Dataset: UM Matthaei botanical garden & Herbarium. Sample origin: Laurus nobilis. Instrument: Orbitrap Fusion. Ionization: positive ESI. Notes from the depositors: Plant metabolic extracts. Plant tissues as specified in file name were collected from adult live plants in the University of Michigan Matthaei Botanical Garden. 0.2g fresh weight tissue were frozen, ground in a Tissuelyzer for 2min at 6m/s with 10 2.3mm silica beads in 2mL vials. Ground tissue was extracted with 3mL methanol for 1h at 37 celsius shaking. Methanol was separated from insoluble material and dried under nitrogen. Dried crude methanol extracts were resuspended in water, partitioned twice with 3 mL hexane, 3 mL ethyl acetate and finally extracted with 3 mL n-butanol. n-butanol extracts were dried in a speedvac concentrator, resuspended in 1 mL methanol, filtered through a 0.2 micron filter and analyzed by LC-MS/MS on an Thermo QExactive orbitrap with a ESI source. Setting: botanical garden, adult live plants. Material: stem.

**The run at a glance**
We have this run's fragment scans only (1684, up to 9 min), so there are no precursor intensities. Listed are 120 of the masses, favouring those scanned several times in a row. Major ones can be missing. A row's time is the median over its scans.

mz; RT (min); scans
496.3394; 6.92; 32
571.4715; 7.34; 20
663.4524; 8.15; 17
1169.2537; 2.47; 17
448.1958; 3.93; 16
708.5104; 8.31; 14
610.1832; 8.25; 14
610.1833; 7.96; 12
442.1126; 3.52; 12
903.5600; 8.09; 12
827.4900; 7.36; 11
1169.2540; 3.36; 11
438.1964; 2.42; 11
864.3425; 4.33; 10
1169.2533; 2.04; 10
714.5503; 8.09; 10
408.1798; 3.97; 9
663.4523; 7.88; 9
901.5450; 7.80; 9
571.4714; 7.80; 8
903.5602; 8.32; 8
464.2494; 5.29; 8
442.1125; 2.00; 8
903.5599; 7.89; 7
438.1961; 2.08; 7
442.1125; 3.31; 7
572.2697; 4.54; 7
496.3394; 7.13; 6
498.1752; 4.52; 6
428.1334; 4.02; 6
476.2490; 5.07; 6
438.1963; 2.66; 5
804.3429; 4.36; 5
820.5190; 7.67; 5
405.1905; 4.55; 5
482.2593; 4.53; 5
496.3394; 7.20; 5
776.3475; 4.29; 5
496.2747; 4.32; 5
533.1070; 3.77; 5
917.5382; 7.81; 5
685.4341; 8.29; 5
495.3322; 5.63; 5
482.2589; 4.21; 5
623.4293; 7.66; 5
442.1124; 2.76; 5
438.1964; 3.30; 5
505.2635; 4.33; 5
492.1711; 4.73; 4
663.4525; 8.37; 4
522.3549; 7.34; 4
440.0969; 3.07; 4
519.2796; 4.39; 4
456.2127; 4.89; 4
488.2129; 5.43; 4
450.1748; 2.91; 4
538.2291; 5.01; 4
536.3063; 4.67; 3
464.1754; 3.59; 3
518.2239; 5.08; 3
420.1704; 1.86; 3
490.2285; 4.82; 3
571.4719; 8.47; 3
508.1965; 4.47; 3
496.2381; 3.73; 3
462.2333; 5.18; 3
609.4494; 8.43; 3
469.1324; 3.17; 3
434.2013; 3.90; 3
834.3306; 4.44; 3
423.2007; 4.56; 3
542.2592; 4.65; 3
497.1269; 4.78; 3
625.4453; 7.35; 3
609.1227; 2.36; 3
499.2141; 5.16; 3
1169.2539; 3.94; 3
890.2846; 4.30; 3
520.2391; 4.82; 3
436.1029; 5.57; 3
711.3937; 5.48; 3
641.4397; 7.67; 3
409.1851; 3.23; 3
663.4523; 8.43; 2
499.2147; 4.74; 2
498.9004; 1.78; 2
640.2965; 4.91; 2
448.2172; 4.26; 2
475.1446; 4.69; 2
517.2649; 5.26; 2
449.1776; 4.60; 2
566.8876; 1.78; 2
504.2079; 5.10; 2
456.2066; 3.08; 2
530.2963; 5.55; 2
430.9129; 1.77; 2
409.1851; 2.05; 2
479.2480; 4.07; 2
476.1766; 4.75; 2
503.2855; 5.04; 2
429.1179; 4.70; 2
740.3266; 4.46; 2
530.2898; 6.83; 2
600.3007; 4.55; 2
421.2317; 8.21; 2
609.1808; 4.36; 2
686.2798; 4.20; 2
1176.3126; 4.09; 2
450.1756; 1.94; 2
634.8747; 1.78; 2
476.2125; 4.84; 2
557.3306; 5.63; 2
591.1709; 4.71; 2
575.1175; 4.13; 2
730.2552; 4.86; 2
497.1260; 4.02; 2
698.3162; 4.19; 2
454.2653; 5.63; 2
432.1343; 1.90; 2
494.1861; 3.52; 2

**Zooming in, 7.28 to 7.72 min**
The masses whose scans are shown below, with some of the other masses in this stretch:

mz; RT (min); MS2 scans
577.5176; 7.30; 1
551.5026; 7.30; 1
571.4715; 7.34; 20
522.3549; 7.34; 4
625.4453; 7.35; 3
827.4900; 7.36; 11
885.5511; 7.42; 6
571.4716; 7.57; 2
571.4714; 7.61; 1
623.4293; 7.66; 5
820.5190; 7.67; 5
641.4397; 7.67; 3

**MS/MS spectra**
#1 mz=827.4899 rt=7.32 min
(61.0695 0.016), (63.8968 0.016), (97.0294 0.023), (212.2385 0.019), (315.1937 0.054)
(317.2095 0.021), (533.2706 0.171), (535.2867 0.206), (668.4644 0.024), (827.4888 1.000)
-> Tentative composition C45H72NaO12+. Estimated probability 0.70.
Chance of each structure for C45H72O12 [M+Na]+:
  CCC=CCC1C(=O)C=CC1CCCCCCCC(=O)OCC(COC1OC(CO)C(O)C(O)C1O)OC(=O)CCCCCCCC1C=CC(=O)C1CCCCC (in silico): 0.13
  other: 0.87
Peaks:
  827.4888 = precursor
  533.2706 = C27H42NaO9+
  97.0294 = C5H5O2+

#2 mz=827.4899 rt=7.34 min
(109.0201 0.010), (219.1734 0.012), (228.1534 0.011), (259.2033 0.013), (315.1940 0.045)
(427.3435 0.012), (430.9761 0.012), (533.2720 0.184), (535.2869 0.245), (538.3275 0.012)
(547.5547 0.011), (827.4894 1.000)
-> Tentative composition C45H72NaO12+. Estimated probability 0.70.
Chance of each structure for C45H72O12 [M+Na]+:
  CCC=CCC1C(=O)C=CC1CCCCCCCC(=O)OCC(COC1OC(CO)C(O)C(O)C1O)OC(=O)CCCCCCCC1C=CC(=O)C1CCCCC (in silico): 0.13
  other: 0.87
Peaks:
  827.4894 = precursor
  427.3435 = C25H47O5+
  259.2033 = C16H28NaO+
  219.1734 = C15H23O+

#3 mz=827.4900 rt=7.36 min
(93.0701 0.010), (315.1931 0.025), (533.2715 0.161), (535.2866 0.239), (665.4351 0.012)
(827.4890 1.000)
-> Tentative composition C45H72NaO12+. Estimated probability 0.70.
Chance of each structure for C45H72O12 [M+Na]+:
  CCC=CCC1C(=O)C=CC1CCCCCCCC(=O)OCC(COC1OC(CO)C(O)C(O)C1O)OC(=O)CCCCCCCC1C=CC(=O)C1CCCCC (in silico): 0.13
  other: 0.87
Peaks:
  827.4890 = precursor
  665.4351 = C39H62NaO7+
  535.2866 = C27H44NaO9+
  315.1931 = C18H28NaO3+
  93.0701 = C7H9+

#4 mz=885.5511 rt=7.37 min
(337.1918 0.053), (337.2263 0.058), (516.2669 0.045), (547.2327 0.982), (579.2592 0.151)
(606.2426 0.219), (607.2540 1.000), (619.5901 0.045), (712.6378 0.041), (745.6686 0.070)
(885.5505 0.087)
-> Tentatively Pheophytin-b, C=Cc1c(C)c2cc3nc(c4c5[nH]c(cc6nc(cc1[nH]2)C(C=O)=C6CC)c(C)c5C(=O)C4C(=O)OC)C(CCC(=O)OCC=C(C)CCCC(C)CCCC(C)CCCC(C)C)C3C or a related isomer (C55H72N4O6, [M+H]+). Estimated probability 0.65.
Peaks:
  885.5505 = precursor
  607.2540 = C35H35N4O6+
  579.2592 = C34H35N4O5+
  547.2327 = C33H31N4O4+
  516.2669 = C34H34N3O2+
  337.2263 = C22H29N2O+
  337.1918 = C21H25N2O2+

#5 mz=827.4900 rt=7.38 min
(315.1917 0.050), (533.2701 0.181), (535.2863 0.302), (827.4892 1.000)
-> Tentative composition C45H72NaO12+. Estimated probability 0.70.
Chance of each structure for C45H72O12 [M+Na]+:
  CCC=CCC1C(=O)C=CC1CCCCCCCC(=O)OCC(COC1OC(CO)C(O)C(O)C1O)OC(=O)CCCCCCCC1C=CC(=O)C1CCCCC (in silico): 0.13
  other: 0.87
Peaks:
  827.4892 = precursor
  535.2863 = C27H44NaO9+
  533.2701 = C27H42NaO9+
  315.1917 = C18H28NaO3+

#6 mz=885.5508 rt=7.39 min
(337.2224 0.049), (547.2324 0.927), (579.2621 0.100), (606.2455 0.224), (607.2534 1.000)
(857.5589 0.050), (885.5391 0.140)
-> Tentatively Pheophytin-b, C=Cc1c(C)c2cc3nc(c4c5[nH]c(cc6nc(cc1[nH]2)C(C=O)=C6CC)c(C)c5C(=O)C4C(=O)OC)C(CCC(=O)OCC=C(C)CCCC(C)CCCC(C)CCCC(C)C)C3C or a related isomer (C55H72N4O6, [M+H]+). Estimated probability 0.66.
Peaks:
  857.5589 = C54H73N4O5+ (CO lost)
  607.2534 = C35H35N4O6+
  606.2455 = C35H34N4O6+•
  579.2621 = C34H35N4O5+
  547.2324 = C33H31N4O4+
  337.2224 = C17H29N4O3+

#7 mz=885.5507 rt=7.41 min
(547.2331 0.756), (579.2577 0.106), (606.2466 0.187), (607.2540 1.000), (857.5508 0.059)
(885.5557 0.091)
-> Tentatively Pheophytin-b, C=Cc1c(C)c2cc3nc(c4c5[nH]c(cc6nc(cc1[nH]2)C(C=O)=C6CC)c(C)c5C(=O)C4C(=O)OC)C(CCC(=O)OCC=C(C)CCCC(C)CCCC(C)CCCC(C)C)C3C or a related isomer (C55H72N4O6, [M+H]+). Estimated probability 0.66. Likely class: Tetrapyrroles and derivatives.
Peaks:
  885.5557 = precursor
  607.2540 = C35H35N4O6+
  606.2466 = C35H34N4O6+•
  579.2577 = C34H35N4O5+
  547.2331 = C33H31N4O4+

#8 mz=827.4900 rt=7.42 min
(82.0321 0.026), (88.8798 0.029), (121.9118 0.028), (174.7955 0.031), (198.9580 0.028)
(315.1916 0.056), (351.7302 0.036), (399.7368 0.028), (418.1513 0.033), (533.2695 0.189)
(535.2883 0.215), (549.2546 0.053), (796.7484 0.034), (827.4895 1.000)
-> Tentative composition C45H72NaO12+. This scan alone may not settle the call. Estimated probability 0.68.
Peaks:
  827.4895 = precursor
  533.2695 = C27H42NaO9+
  315.1916 = C18H28NaO3+

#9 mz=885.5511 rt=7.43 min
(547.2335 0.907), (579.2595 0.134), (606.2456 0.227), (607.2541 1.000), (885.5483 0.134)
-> Tentatively Pheophytin-b, C=Cc1c(C)c2cc3nc(c4c5[nH]c(cc6nc(cc1[nH]2)C(C=O)=C6CC)c(C)c5C(=O)C4C(=O)OC)C(CCC(=O)OCC=C(C)CCCC(C)CCCC(C)CCCC(C)C)C3C or a related isomer (C55H72N4O6, [M+H]+). Estimated probability 0.66. Likely class: Tetrapyrroles and derivatives.
Peaks:
  885.5483 = precursor
  607.2541 = C35H35N4O6+
  606.2456 = C35H34N4O6+•
  579.2595 = C34H35N4O5+
  547.2335 = C33H31N4O4+

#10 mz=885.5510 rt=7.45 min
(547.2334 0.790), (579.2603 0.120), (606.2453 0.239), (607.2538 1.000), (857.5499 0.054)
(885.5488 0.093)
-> Tentatively Pheophytin-b, C=Cc1c(C)c2cc3nc(c4c5[nH]c(cc6nc(cc1[nH]2)C(C=O)=C6CC)c(C)c5C(=O)C4C(=O)OC)C(CCC(=O)OCC=C(C)CCCC(C)CCCC(C)CCCC(C)C)C3C or a related isomer (C55H72N4O6, [M+H]+). Estimated probability 0.67. Likely class: Tetrapyrroles and derivatives.
Peaks:
  885.5488 = precursor
  607.2538 = C35H35N4O6+
  606.2453 = C35H34N4O6+•
  579.2603 = C34H35N4O5+
  547.2334 = C33H31N4O4+

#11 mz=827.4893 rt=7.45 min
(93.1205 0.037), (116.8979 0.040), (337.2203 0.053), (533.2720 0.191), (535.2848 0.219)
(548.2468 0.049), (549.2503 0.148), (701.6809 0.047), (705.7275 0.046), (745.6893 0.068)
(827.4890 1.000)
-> Tentative composition C45H72NaO12+. This scan alone may not settle the call. Estimated probability 0.69.
Peaks:
  827.4890 = precursor
  535.2848 = C27H44NaO9+
  337.2203 = C16H33O7+

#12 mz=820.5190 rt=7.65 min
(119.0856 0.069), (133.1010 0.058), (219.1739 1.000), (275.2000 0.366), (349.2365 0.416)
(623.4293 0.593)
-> Likely formula C45H70O12 ([M+NH4]+, ion C45H74NO12+). Estimated probability 0.88.
Chance of each structure for C45H70O12 [M+NH4]+:
  arabidopside B, CCC=CCC1C(=O)C=CC1CCCCCCCC(=O)OCC(COC1OC(CO)C(O)C(O)C1O)OC(=O)CCCCCCCC1C=CC(=O)C1CC=CCC: 0.43
  other: 0.57
Peaks:
  623.4293 = C39H59O6+
  349.2365 = C21H33O4+
  275.2000 = C18H27O2+
  219.1739 = C15H23O+
  133.1010 = C10H13+
  119.0856 = C9H11+

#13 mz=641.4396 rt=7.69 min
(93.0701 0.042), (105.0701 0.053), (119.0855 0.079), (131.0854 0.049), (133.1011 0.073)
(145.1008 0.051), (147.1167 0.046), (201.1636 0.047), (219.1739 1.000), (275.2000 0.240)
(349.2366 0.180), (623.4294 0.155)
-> Tentative composition C37H62NaO7+. This ion alone may not settle the call. Estimated probability 0.50.
Peaks:
  623.4294 = C37H60NaO6+ (H2O lost)
  275.2000 = C18H27O2+
  219.1739 = C15H23O+
  201.1636 = C15H21+
  147.1167 = C11H15+
  145.1008 = C11H13+
  133.1011 = C10H13+
  131.0854 = C10H11+
  119.0855 = C9H11+
  105.0701 = C8H9+
  93.0701 = C7H9+

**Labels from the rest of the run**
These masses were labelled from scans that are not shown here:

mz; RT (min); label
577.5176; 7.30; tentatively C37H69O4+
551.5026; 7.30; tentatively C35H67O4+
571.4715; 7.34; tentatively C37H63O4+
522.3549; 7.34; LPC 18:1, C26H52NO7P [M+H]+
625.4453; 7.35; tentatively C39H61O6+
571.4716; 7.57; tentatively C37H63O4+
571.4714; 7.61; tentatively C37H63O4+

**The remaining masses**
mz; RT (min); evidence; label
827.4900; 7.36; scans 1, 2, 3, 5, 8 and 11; tentatively C45H72NaO12+
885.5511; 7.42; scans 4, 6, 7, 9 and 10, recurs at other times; tentatively Pheophytin-b or an isomer, C55H72N4O6 [M+H]+ (perhaps background, or a peak's tail)
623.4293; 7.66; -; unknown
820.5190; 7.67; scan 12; probably C45H70O12 [M+NH4]+
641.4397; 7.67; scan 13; tentatively C37H62NaO7+